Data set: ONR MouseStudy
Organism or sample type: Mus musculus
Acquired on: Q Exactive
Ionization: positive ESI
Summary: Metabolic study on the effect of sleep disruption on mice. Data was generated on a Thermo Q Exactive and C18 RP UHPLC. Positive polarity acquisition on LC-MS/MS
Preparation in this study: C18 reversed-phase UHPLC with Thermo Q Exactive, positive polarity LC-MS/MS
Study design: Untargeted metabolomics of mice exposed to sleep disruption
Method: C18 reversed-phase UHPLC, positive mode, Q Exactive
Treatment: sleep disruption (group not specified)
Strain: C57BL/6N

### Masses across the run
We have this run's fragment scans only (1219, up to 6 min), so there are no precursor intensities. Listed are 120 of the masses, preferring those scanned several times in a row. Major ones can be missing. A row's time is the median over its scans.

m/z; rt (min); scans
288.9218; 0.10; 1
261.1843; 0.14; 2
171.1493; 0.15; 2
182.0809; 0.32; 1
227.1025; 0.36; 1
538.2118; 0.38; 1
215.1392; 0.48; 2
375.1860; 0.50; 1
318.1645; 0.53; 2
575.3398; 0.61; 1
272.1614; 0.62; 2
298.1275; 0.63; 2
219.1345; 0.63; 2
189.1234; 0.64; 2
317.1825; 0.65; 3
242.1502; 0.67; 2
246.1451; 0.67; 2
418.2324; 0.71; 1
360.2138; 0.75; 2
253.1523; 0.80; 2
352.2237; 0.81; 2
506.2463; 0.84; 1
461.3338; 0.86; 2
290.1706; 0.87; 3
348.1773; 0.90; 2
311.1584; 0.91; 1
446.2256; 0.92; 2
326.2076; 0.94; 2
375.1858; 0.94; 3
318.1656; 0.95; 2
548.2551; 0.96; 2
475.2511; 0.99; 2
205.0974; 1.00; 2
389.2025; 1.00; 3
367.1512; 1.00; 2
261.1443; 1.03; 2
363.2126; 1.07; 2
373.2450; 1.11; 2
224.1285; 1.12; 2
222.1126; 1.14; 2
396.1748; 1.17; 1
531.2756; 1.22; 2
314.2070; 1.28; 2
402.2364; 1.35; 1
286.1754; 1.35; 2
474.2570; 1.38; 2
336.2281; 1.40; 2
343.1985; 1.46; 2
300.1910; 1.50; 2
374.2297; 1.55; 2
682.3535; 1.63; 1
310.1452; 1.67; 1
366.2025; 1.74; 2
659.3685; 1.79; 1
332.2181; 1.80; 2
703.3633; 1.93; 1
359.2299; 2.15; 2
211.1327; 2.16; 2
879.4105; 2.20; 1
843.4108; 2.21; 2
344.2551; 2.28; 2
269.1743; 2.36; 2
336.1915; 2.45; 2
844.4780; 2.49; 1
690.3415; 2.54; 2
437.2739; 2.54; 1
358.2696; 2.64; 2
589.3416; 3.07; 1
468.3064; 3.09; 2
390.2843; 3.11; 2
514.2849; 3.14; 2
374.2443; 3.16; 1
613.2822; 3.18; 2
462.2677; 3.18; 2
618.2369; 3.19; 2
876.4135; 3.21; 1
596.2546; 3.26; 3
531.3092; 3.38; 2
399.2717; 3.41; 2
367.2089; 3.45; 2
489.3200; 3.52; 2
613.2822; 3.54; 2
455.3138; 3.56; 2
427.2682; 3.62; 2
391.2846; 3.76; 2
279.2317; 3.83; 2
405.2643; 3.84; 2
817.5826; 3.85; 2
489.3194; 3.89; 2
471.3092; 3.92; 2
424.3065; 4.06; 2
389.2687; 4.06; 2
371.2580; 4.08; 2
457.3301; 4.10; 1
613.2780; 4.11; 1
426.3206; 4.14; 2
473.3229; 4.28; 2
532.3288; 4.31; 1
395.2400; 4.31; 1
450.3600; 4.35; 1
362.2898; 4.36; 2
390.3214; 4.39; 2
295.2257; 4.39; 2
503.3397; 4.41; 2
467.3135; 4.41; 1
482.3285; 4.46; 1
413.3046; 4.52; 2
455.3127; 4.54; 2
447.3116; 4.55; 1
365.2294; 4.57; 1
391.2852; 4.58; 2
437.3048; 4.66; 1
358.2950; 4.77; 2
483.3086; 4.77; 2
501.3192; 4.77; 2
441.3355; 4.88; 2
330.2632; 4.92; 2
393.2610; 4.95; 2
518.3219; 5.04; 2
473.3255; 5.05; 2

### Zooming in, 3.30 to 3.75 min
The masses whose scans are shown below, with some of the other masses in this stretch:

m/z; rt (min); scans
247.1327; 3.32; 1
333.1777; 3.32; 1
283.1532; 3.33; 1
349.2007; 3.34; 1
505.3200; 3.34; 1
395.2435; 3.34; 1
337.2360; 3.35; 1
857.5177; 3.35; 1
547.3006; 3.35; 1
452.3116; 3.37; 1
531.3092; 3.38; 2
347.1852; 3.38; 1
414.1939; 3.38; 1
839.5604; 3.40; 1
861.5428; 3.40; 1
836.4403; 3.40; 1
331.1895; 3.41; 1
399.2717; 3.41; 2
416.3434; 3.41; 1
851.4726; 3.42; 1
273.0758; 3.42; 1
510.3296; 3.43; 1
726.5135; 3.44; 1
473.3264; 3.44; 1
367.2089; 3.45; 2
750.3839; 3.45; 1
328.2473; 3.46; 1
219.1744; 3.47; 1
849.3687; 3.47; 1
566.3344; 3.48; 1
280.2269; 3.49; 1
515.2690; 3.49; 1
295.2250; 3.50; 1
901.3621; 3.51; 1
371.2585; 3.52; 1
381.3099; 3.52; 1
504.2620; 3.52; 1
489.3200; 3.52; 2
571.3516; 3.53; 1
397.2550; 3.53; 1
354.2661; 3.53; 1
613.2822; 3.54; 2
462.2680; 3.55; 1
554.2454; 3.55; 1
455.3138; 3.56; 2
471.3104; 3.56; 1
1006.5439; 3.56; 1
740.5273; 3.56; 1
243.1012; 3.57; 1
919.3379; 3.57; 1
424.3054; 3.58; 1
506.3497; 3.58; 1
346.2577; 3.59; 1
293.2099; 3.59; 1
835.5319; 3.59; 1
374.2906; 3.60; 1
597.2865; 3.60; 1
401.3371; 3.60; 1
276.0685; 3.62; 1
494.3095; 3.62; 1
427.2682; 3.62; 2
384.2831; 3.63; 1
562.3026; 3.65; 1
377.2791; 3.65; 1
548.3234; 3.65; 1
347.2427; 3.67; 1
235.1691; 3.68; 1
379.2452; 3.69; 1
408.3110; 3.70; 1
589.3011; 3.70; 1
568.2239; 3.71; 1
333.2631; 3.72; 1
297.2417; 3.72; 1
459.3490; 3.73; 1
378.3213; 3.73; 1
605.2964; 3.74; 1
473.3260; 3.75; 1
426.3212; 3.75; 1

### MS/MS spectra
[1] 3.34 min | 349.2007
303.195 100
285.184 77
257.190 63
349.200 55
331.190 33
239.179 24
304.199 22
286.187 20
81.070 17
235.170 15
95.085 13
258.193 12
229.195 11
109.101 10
The ion is C20H29O5+.
Peak assignments: 349.200 C20H29O5+ (precursor); 331.190 C20H27O4+ (H2O lost); 303.195 C19H27O3+ (CH2O2 lost); 285.184 C19H25O2+ (CH2O2 + H2O lost); 257.190 C18H25O+ (C2H4O4 lost); 239.179 C18H23+; 235.170 C15H23O2+; 229.195 C17H25+; 109.101 C8H13+; 95.085 C7H11+; 81.070 C6H9+

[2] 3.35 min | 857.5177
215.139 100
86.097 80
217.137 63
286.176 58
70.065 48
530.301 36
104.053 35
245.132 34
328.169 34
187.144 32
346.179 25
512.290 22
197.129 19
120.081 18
Tentative composition C40H73N8O10S+.
Peak assignments: 217.137 C10H21N2OS+; 215.139 C10H19N2O3+; 187.144 C9H19N2O2+; 120.081 C8H10N+; 104.053 C4H10NS+; 86.097 C5H12N+; 70.065 C4H8N+

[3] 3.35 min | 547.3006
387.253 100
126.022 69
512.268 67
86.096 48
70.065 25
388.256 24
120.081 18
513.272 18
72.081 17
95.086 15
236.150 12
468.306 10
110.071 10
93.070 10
Fragments with one fitting formula: 120.081 C8H10N+, 95.086 C7H11+, 93.070 C7H9+, 86.096 C5H12N+, 72.081 C4H10N+, 70.065 C4H8N+. Possible markers: 120.081 (phenylalanine immonium), 86.096 (leucine or isoleucine immonium), 70.065 (proline immonium).

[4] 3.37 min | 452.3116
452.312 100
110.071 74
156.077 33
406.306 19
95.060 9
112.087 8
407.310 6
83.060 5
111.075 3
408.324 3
C24H42N3O5+; most likely C24H41N3O5 as [M+H]+. No structure assigned. Class: Carboxylic acids and derivatives.
Chance of each structure for C24H41N3O5 [M+H]+: O=C(O)CCCCCCCCCCCCCCCCC(=O)NC(Cc1cnc[nH]1)C(=O)O (in silico): 9%; O=C(CCCCCCCC1OC1CCCCCCCCO)NC(Cc1cnc[nH]1)C(=O)O (in silico): 5%; other: 86%
Peak assignments: 452.312 C24H42N3O5+ (precursor); 406.306 C23H40N3O3+ (CH2O2 lost); 156.077 C6H10N3O2+; 112.087 C5H10N3+; 110.071 C5H8N3+; 95.060 C5H7N2+; 83.060 C4H7N2+

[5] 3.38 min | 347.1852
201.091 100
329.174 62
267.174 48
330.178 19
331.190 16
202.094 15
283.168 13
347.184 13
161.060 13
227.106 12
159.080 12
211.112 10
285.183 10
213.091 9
The ion is C20H27O5+.
Peak assignments: 347.184 C20H27O5+ (precursor); 329.174 C20H25O4+ (H2O lost); 285.183 C19H25O2+ (CH2O3 lost); 283.168 C19H23O2+ (CH2O2 + H2O lost); 267.174 C19H23O+ (CH4O4 lost); 227.106 C15H15O2+; 213.091 C14H13O2+; 211.112 C15H15O+; 201.091 C13H13O2+; 161.060 C10H9O2+; 159.080 C11H11O+

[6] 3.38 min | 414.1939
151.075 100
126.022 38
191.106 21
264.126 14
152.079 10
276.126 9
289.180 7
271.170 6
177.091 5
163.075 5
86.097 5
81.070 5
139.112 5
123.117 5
C20H32NO6S+; most likely C20H31NO6S as [M+H]+. No structure assigned. Class: Benzopyrans.
Chance of each structure for C20H31NO6S [M+H]+: Cc1c(O)cc2c(c1C)OC(C)(CCCC(C)C(=O)NCCS(=O)(=O)O)CC2 (in silico): 21%; other: 79%
Peak assignments: 289.180 C18H25O3+; 276.126 C12H22NO4S+; 271.170 C18H23O2+; 264.126 C11H22NO4S+; 191.106 C12H15O2+; 177.091 C11H13O2+; 163.075 C10H11O2+; 151.075 C9H11O2+; 139.112 C9H15O+; 126.022 C2H8NO3S+; 123.117 C9H15+; 86.097 C5H12N+; 81.070 C6H9+

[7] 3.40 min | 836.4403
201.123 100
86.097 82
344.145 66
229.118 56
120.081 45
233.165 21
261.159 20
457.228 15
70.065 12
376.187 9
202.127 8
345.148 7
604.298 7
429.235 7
C39H62N7O13+; most likely C39H61N7O13 as [M+H]+. No structure assigned. Class: Polypeptides.
Peak assignments: 261.159 C15H21N2O2+; 233.165 C14H21N2O+; 201.123 C9H17N2O3+; 120.081 C8H10N+; 86.097 C5H12N+; 70.065 C4H8N+

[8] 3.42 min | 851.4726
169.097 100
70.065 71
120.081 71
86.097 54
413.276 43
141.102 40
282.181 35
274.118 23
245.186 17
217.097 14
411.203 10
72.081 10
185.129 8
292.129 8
Fragments with one fitting formula: 120.081 C8H10N+, 86.097 C5H12N+, 72.081 C4H10N+, 70.065 C4H8N+. Possible markers: 120.081 (phenylalanine immonium), 86.097 (leucine or isoleucine immonium), 70.065 (proline immonium).

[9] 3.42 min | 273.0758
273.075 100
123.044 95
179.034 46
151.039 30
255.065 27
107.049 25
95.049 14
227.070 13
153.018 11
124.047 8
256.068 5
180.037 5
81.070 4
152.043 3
[M+H]+ of C15H12O5; best candidate, uncertain: BIDD:ER0071, O=C1c2c(O)cc(O)cc2OCC1c1ccc(O)cc1. Class: Isoflavonoids.
Chance of each structure for C15H12O5 [M+H]+: BIDD:ER0071, O=C1c2c(O)cc(O)cc2OCC1c1ccc(O)cc1: 52%; 6-Hydroxydihydrodaidzein, O=C1c2cc(O)c(O)cc2OCC1c1ccc(O)cc1: 18%; 8-Hydroxydihydrodaidzein, O=C1c2ccc(O)c(O)c2OCC1c1ccc(O)cc1: 5%; 7,8-dihydroxy-3-(4-hydroxyphenyl)-3,4-dihydrochromen-2-one, O=C1Oc2c(ccc(O)c2O)CC1c1ccc(O)cc1: 4%; other: 21%
Peak assignments: 273.075 C15H13O5+ (precursor); 255.065 C15H11O4+ (H2O lost); 227.070 C14H11O3+ (CH2O2 lost); 179.034 C9H7O4+ (C6H6O lost); 153.018 C7H5O4+; 151.039 C8H7O3+; 123.044 C7H7O2+; 107.049 C7H7O+; 95.049 C6H7O+

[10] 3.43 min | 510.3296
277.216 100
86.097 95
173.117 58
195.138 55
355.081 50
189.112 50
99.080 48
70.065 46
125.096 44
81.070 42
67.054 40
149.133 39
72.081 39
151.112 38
The ion is C24H48NO10+.
Peak assignments: 277.216 C18H29O2+; 195.138 C12H19O2+; 189.112 C9H17O4+; 173.117 C9H17O3+; 151.112 C10H15O+; 149.133 C11H17+; 125.096 C8H13O+; 99.080 C6H11O+; 81.070 C6H9+; 67.054 C5H7+

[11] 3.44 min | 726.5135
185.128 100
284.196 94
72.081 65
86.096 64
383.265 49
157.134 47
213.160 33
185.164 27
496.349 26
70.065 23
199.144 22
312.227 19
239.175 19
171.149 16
C36H68N7O8+; most likely C36H67N7O8 as [M+H]+. No structure assigned. Class: Carboxylic acids and derivatives.
Peak assignments: 496.349 C25H46N5O5+; 312.227 C16H30N3O3+; 284.196 C14H26N3O3+; 239.175 C13H23N2O2+; 213.160 C11H21N2O2+; 199.144 C10H19N2O2+; 185.164 C10H21N2O+; 185.128 C9H17N2O2+; 171.149 C9H19N2O+; 157.134 C8H17N2O+; 86.096 C5H12N+; 72.081 C4H10N+; 70.065 C4H8N+

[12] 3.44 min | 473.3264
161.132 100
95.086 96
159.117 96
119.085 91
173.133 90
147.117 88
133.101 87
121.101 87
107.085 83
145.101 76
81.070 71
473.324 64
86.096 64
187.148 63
Fragments with one fitting formula: 173.133 C13H17+, 161.132 C12H17+, 159.117 C12H15+, 147.117 C11H15+, 145.101 C11H13+, 133.101 C10H13+, 121.101 C9H13+, 119.085 C9H11+, 107.085 C8H11+, 95.086 C7H11+, 86.096 C5H12N+, 81.070 C6H9+. Possible markers: 86.096 (leucine or isoleucine immonium).

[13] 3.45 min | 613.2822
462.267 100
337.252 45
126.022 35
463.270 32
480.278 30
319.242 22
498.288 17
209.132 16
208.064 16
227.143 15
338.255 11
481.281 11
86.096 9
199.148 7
[M+NH4]+ of C26H45NO10S2; a weak lead is 3-Sulfocholyltaurine, CC(CCC(=O)NCCS(=O)(=O)O)C1CCC2C3C(O)CC4CC(OS(=O)(=O)O)CCC4(C)C3CC(O)C12C or something close to it. Class: Steroids and steroid derivatives.
Chance of each structure for C26H45NO10S2 [M+NH4]+: 3-Sulfocholyltaurine, CC(CCC(=O)NCCS(=O)(=O)O)C1CCC2C3C(O)CC4CC(OS(=O)(=O)O)CCC4(C)C3CC(O)C12C: 28%; CC(CCC(=O)NCCS(=O)(=O)O)C1CCC2C3C(OS(=O)(=O)O)CC4CC(O)CCC4(C)C3CC(O)C12C: 14%; CC(CCC(=O)NCCS(=O)(=O)O)C1CCC2C3C(O)CC4CC(O)CCC4(C)C3CC(OS(=O)(=O)O)C12C (in silico): 3%; other: 55%
Peak assignments: 480.278 C22H42NO10+; 227.143 C16H19O+; 208.064 C7H14NO4S+; 199.148 C15H19+; 126.022 C2H8NO3S+; 86.096 C5H12N+

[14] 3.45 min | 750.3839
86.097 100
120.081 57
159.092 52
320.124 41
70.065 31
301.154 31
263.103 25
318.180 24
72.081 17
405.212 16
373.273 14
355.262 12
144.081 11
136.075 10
C38H52N7O9+; most likely C38H51N7O9 as [M+H]+. No structure assigned. Class: Polypeptides.
Peak assignments: 318.180 C17H24N3O3+; 301.154 C17H21N2O3+; 159.092 C10H11N2+; 144.081 C10H10N+; 136.075 C8H10NO+; 120.081 C8H10N+; 86.097 C5H12N+; 72.081 C4H10N+; 70.065 C4H8N+

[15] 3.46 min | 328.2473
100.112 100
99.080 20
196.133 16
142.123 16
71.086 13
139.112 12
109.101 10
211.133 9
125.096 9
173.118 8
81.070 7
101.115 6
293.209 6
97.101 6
The ion is C18H34NO4+.
Peak assignments: 211.133 C12H19O3+; 196.133 C11H18NO2+; 173.118 C9H17O3+; 142.123 C8H16NO+; 139.112 C9H15O+; 125.096 C8H13O+; 109.101 C8H13+; 100.112 C6H14N+; 99.080 C6H11O+; 97.101 C7H13+; 81.070 C6H9+; 71.086 C5H11+

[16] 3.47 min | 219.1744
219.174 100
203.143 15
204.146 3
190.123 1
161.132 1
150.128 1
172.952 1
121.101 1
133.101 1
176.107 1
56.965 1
C15H23O+; most likely C15H22O as [M+H]+. No structure assigned.
Chance of each structure for C15H22O [M+H]+: 3,5-Di-tert-butylbenzaldehyde, CC(C)(C)c1cc(C=O)cc(C(C)(C)C)c1: 27%; other: 73%
Peak assignments: 219.174 C15H23O+ (precursor); 203.143 C14H19O+ (CH4 lost); 161.132 C12H17+ (C3H6O lost); 133.101 C10H13+ (C5H10O lost); 121.101 C9H13+ (C6H10O lost)

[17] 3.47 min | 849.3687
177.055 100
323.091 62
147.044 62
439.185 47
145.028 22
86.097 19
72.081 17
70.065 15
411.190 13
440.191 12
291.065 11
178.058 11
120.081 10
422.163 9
Tentative composition C40H62N2NaO12S2+. This ion alone may not settle the call.
Peak assignments: 177.055 C10H9O3+; 147.044 C9H7O2+; 120.081 C8H10N+; 86.097 C5H12N+; 72.081 C4H10N+; 70.065 C4H8N+

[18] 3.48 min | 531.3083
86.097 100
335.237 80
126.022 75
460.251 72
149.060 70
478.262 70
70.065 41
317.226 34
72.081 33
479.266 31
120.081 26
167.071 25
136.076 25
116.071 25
C26H47N2O7S+; most likely C26H43NO7S as [M+NH4]+. No structure assigned. Class: Steroids and steroid derivatives.
Chance of each structure for C26H43NO7S [M+NH4]+: 7-oxo-taurodeoxycholate, CC(CCC(=O)NCCS(=O)(=O)O)C1CCC2C3C(=O)CC4CC(O)CCC4(C)C3CC(O)C12C: 39%; other: 61%
Peak assignments: 478.262 C26H40NO5S+ (2 H2O + NH3 lost); 460.251 C26H38NO4S+; 167.071 C9H11O3+; 149.060 C9H9O2+; 136.076 C8H10NO+; 126.022 C2H8NO3S+; 120.081 C8H10N+; 116.071 C5H10NO2+; 86.097 C5H12N+; 72.081 C4H10N+; 70.065 C4H8N+

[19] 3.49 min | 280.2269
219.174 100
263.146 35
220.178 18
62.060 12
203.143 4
C17H30NO2+; most likely C17H29NO2 as [M+H]+. No structure assigned. Class: Benzene and substituted derivatives.
Chance of each structure for C17H29NO2 [M+H]+: 2,6-ditert-butyl-4-[(2-hydroxyethylamino)methyl]phenol, CC(C)(C)c1cc(CNCCO)cc(C(C)(C)C)c1O: 35%; other: 65%
Peak assignments: 219.174 C15H23O+ (C2H7NO lost); 62.060 C2H8NO+

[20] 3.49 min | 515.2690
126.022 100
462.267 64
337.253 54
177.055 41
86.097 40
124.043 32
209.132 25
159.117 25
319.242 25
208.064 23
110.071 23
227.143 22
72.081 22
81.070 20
Fragments with one fitting formula: 159.117 C12H15+, 86.097 C5H12N+, 81.070 C6H9+, 72.081 C4H10N+. Possible markers: 86.097 (leucine or isoleucine immonium).

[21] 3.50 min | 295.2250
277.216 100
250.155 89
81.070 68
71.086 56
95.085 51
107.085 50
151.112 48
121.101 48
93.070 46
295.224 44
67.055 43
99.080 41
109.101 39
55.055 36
Precursor loses H2O to 277.216. Fragments with one fitting formula: 151.112 C10H15O+, 121.101 C9H13+, 109.101 C8H13+, 107.085 C8H11+, 95.085 C7H11+, 93.070 C7H9+, 81.070 C6H9+, 71.086 C5H11+, 67.055 C5H7+, 55.055 C4H7+.

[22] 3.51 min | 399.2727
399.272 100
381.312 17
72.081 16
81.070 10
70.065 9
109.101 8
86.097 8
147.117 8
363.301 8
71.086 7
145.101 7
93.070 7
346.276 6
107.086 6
Fragments with one fitting formula: 147.117 C11H15+, 145.101 C11H13+, 109.101 C8H13+, 107.086 C8H11+, 93.070 C7H9+, 86.097 C5H12N+, 81.070 C6H9+, 72.081 C4H10N+, 71.086 C5H11+, 70.065 C4H8N+. Possible markers: 86.097 (leucine or isoleucine immonium), 70.065 (proline immonium).

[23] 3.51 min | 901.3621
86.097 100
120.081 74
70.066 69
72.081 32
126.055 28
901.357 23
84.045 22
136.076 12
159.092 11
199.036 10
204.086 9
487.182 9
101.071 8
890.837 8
Fragments with one fitting formula: 120.081 C8H10N+, 101.071 C4H9N2O+, 86.097 C5H12N+, 84.045 C4H6NO+, 72.081 C4H10N+, 70.066 C4H8N+. Possible markers: 120.081 (phenylalanine immonium), 86.097 (leucine or isoleucine immonium), 84.045 (glutamate or glutamine fragment).

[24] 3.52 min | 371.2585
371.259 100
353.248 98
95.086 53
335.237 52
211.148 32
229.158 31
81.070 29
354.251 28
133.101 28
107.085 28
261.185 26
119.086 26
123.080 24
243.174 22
The ion is best explained as C24H35O3+.
Peak assignments: 371.259 C24H35O3+ (precursor); 353.248 C24H33O2+ (H2O lost); 335.237 C24H31O+ (2 H2O lost); 261.185 C17H25O2+; 243.174 C17H23O+; 229.158 C16H21O+; 211.148 C16H19+; 133.101 C10H13+; 123.080 C8H11O+; 119.086 C9H11+; 107.085 C8H11+; 95.086 C7H11+; 81.070 C6H9+

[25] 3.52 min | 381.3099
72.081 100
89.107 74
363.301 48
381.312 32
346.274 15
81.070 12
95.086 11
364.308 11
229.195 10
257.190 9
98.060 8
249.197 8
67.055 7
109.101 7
The ion is C22H41N2O3+.
Peak assignments: 381.312 C22H41N2O3+ (precursor); 364.308 C22H40N2O2+•; 363.301 C22H39N2O2+ (H2O lost); 346.274 C22H36NO2+ (H2O + NH3 lost); 249.197 C15H25N2O+; 109.101 C8H13+; 98.060 C5H8NO+; 95.086 C7H11+; 89.107 C4H13N2+; 81.070 C6H9+; 72.081 C4H10N+; 67.055 C5H7+

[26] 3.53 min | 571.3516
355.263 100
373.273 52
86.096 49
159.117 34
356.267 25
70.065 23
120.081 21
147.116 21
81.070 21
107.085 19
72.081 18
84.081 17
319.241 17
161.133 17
Fragments with one fitting formula: 161.133 C12H17+, 159.117 C12H15+, 147.116 C11H15+, 120.081 C8H10N+, 107.085 C8H11+, 86.096 C5H12N+, 84.081 C5H10N+, 81.070 C6H9+, 72.081 C4H10N+, 70.065 C4H8N+. Possible markers: 120.081 (phenylalanine immonium), 86.096 (leucine or isoleucine immonium), 84.081 (lysine or pipecolate immonium).

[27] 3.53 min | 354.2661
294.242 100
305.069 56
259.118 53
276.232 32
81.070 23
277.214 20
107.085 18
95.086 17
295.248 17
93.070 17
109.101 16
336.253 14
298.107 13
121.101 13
The ion is C20H36NO4+.
Peak assignments: 336.253 C20H34NO3+ (H2O lost); 294.242 C18H32NO2+ (C2H4O2 lost); 276.232 C18H30NO+ (C2H6O3 lost); 121.101 C9H13+; 109.101 C8H13+; 107.085 C8H11+; 95.086 C7H11+; 93.070 C7H9+; 81.070 C6H9+

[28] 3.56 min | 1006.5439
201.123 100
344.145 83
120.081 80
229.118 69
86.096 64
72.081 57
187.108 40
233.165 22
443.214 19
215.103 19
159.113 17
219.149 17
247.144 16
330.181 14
C47H76N9O15+; most likely C47H75N9O15 as [M+H]+. No structure assigned.
Peak assignments: 330.181 C18H24N3O3+; 247.144 C14H19N2O2+; 233.165 C14H21N2O+; 229.118 C10H17N2O4+; 219.149 C13H19N2O+; 215.103 C9H15N2O4+; 201.123 C9H17N2O3+; 187.108 C8H15N2O3+; 159.113 C7H15N2O2+; 120.081 C8H10N+; 86.096 C5H12N+; 72.081 C4H10N+

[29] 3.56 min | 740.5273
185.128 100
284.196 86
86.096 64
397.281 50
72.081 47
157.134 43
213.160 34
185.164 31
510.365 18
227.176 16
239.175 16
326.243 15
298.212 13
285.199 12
C37H70N7O8+; most likely C37H69N7O8 as [M+H]+. No structure assigned. Class: Carboxylic acids and derivatives.
Peak assignments: 510.365 C26H48N5O5+; 326.243 C17H32N3O3+; 298.212 C15H28N3O3+; 284.196 C14H26N3O3+; 239.175 C13H23N2O2+; 227.176 C12H23N2O2+; 213.160 C11H21N2O2+; 185.164 C10H21N2O+; 185.128 C9H17N2O2+; 157.134 C8H17N2O+; 86.096 C5H12N+; 72.081 C4H10N+

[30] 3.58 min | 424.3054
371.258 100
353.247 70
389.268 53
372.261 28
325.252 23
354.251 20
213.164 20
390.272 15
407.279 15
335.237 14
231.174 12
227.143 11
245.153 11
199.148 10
[M+NH4]+ of C24H38O5; probably 3-alpha-7-beta-12-keto, CC(CCC(=O)O)C1CCC2C3C(O)CC4CC(O)CCC4(C)C3CC(=O)C12C or a near isomer. Class: Steroids and steroid derivatives.
Chance of each structure for C24H38O5 [M+NH4]+: 3-alpha-7-beta-12-keto, CC(CCC(=O)O)C1CCC2C3C(O)CC4CC(O)CCC4(C)C3CC(=O)C12C: 47%; CC(CCC(=O)O)C1CCC2C3C(=O)C(O)C4CC(O)CCC4(C)C3CCC12C: 5%; 3alpha,12beta-Dihydroxy-11-oxo-5beta-cholan-24-oic Acid, CC(CCC(=O)O)C1CCC2C3CCC4CC(O)CCC4(C)C3C(=O)C(O)C12C: 4%; CC(CCC(=O)O)C1CCC2C3OC(=O)CC4CC(O)CCC4(C)C3CCC12C: 3%; CC(CCC(=O)O)C1CC(=O)C2C3CCC4CC(O)CCC4(C)C3CC(O)C12C: 3%; other: 38%
Peak assignments: 407.279 C24H39O5+ (NH3 lost); 389.268 C24H37O4+ (H2O + NH3 lost); 371.258 C24H35O3+ (2 H2O + NH3 lost); 353.247 C24H33O2+; 335.237 C24H31O+; 325.252 C23H33O+; 231.174 C16H23O+; 227.143 C16H19O+; 213.164 C16H21+; 199.148 C15H19+

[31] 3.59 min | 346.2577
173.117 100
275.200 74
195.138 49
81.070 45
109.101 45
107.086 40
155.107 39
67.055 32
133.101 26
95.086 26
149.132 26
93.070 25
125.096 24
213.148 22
C18H36NO5+; most likely C18H32O5 as [M+NH4]+. No structure assigned. Class: Fatty Acyls.
Peak assignments: 275.200 C18H27O2+; 213.148 C12H21O3+; 173.117 C9H17O3+; 155.107 C9H15O2+; 149.132 C11H17+; 133.101 C10H13+; 125.096 C8H13O+; 109.101 C8H13+; 107.086 C8H11+; 95.086 C7H11+; 93.070 C7H9+; 81.070 C6H9+; 67.055 C5H7+

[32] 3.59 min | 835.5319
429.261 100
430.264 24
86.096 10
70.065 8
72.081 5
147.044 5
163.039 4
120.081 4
Comes out with scan 30, and together they fit one molecule, C24H38O5, as [M+NH4]+ there and [2M+Na]+ here. Going by this scan only: Fragments with one fitting formula: 86.096 C5H12N+, 70.065 C4H8N+.

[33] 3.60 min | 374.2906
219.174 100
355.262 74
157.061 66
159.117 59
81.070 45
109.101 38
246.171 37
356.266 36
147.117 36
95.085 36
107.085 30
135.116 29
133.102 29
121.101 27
Tentative composition C20H40NO5+. A better scan would help confirm this.
Peak assignments: 246.171 C12H24NO4+; 159.117 C12H15+; 147.117 C11H15+; 135.116 C10H15+; 133.102 C10H13+; 121.101 C9H13+; 109.101 C8H13+; 107.085 C8H11+; 95.085 C7H11+; 81.070 C6H9+

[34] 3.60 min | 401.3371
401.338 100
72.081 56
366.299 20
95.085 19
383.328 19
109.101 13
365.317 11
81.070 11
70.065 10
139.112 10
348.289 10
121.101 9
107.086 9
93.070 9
C22H45N2O4+; most likely C22H44N2O4 as [M+H]+. No structure assigned.
Peak assignments: 401.338 C22H45N2O4+ (precursor); 383.328 C22H43N2O3+ (H2O lost); 366.299 C22H40NO3+ (H2O + NH3 lost); 365.317 C22H41N2O2+ (2 H2O lost); 348.289 C22H38NO2+ (2 H2O + NH3 lost); 139.112 C9H15O+; 121.101 C9H13+; 109.101 C8H13+; 107.086 C8H11+; 95.085 C7H11+; 93.070 C7H9+; 81.070 C6H9+; 72.081 C4H10N+; 70.065 C4H8N+

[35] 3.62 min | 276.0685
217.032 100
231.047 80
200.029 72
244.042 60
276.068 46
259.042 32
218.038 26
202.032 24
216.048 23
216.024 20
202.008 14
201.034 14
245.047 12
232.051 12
The ion is C14H14NO3S+.
Peak assignments: 276.068 C14H14NO3S+ (precursor); 259.042 C14H11O3S+ (NH3 lost); 244.042 C13H10NO2S+ (CH4O lost); 231.047 C13H11O2S+ (CH3NO lost); 217.032 C12H9O2S+ (C2H5NO lost); 216.048 C12H10NOS+ (C2H4O2 lost); 216.024 C12H8O2S+•; 202.008 C11H6O2S+•; 200.029 C12H8OS+•

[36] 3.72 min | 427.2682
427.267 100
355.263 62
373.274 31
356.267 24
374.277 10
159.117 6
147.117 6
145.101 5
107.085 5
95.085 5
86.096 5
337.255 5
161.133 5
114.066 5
Tentative composition C21H40NaO7+. This ion alone may not settle the call.

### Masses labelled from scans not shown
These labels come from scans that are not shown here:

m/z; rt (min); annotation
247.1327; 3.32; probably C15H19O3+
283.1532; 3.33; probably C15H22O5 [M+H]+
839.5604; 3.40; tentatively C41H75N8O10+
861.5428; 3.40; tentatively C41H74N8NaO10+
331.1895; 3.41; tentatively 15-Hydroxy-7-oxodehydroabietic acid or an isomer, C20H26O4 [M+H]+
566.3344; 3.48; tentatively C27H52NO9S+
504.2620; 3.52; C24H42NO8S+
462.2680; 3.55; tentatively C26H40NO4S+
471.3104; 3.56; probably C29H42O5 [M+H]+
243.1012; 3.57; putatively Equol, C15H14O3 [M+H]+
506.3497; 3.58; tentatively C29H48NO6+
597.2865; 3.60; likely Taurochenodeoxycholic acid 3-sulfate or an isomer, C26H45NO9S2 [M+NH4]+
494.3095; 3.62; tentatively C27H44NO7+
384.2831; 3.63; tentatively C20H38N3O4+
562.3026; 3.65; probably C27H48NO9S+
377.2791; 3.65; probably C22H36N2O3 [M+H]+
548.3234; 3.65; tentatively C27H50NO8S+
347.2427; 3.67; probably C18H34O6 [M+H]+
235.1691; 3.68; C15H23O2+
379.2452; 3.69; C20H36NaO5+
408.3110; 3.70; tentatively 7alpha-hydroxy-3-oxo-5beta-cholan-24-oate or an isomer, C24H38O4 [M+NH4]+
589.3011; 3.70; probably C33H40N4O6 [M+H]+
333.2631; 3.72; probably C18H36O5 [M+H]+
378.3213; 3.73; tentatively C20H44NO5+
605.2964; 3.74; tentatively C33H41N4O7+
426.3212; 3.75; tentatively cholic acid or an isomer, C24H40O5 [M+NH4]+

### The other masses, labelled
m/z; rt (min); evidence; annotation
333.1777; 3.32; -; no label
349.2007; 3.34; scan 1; C20H29O5+
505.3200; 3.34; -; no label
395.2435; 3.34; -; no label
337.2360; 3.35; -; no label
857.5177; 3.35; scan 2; tentatively C40H73N8O10S+
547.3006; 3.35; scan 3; no label
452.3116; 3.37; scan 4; probably C24H41N3O5 [M+H]+
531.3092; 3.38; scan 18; probably C26H43NO7S [M+NH4]+
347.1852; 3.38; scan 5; C20H27O5+
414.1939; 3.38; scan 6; probably C20H31NO6S [M+H]+
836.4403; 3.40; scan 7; probably C39H61N7O13 [M+H]+
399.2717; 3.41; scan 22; no label
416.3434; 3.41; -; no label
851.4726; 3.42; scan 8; no label
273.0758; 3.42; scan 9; tentatively BIDD:ER0071, C15H12O5 [M+H]+
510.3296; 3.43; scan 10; C24H48NO10+
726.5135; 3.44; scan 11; probably C36H67N7O8 [M+H]+
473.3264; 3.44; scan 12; no label
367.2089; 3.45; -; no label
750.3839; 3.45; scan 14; probably C38H51N7O9 [M+H]+
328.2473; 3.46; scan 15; C18H34NO4+
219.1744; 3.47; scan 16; probably C15H22O [M+H]+
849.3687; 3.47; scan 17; tentatively C40H62N2NaO12S2+
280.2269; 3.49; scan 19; probably C17H29NO2 [M+H]+
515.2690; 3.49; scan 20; no label
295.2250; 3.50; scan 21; no label
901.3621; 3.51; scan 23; no label
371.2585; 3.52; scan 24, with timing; probably [M+H-2H2O]+ of the molecule that gives 424.3054 (likely 3-alpha-7-beta-12-keto or an isomer)
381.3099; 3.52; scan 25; C22H41N2O3+
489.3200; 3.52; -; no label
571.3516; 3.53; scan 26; no label
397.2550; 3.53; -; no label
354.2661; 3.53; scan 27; C20H36NO4+
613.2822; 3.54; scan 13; tentatively 3-Sulfocholyltaurine or an isomer, C26H45NO10S2 [M+NH4]+
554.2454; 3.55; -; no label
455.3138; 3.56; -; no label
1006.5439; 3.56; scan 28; probably C47H75N9O15 [M+H]+
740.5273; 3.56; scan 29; probably C37H69N7O8 [M+H]+
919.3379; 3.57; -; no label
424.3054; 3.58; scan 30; likely 3-alpha-7-beta-12-keto or an isomer, C24H38O5 [M+NH4]+
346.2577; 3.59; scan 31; probably C18H32O5 [M+NH4]+
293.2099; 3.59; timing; probably [M+H-2H2O]+ of the molecule that gives 346.2577 (C18H32O5)
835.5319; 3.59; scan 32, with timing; probably [2M+Na]+ of the molecule that gives 424.3054 (likely 3-alpha-7-beta-12-keto or an isomer)
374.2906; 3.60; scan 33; tentatively C20H40NO5+
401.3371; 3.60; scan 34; probably C22H44N2O4 [M+H]+
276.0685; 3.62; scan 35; C14H14NO3S+
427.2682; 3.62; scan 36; tentatively C21H40NaO7+
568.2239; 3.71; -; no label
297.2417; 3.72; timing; probably [M+H-2H2O]+ of the molecule that gives 333.2631 (C18H36O5)
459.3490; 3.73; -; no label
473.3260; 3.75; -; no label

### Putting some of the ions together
- At 3.58 min, 3 masses probably come from one molecule, likely 3-alpha-7-beta-12-keto or an isomer (C24H38O5): 424.3054 [M+NH4]+, 371.2585 [M+H-2H2O]+ and 835.5319 [2M+Na]+.
- At 3.59 min, 2 masses probably come from one molecule, C18H32O5: 346.2577 [M+NH4]+ and 293.2099 [M+H-2H2O]+.
- At 3.72 min, 2 masses probably come from one molecule, C18H36O5: 333.2631 [M+H]+ and 297.2417 [M+H-2H2O]+.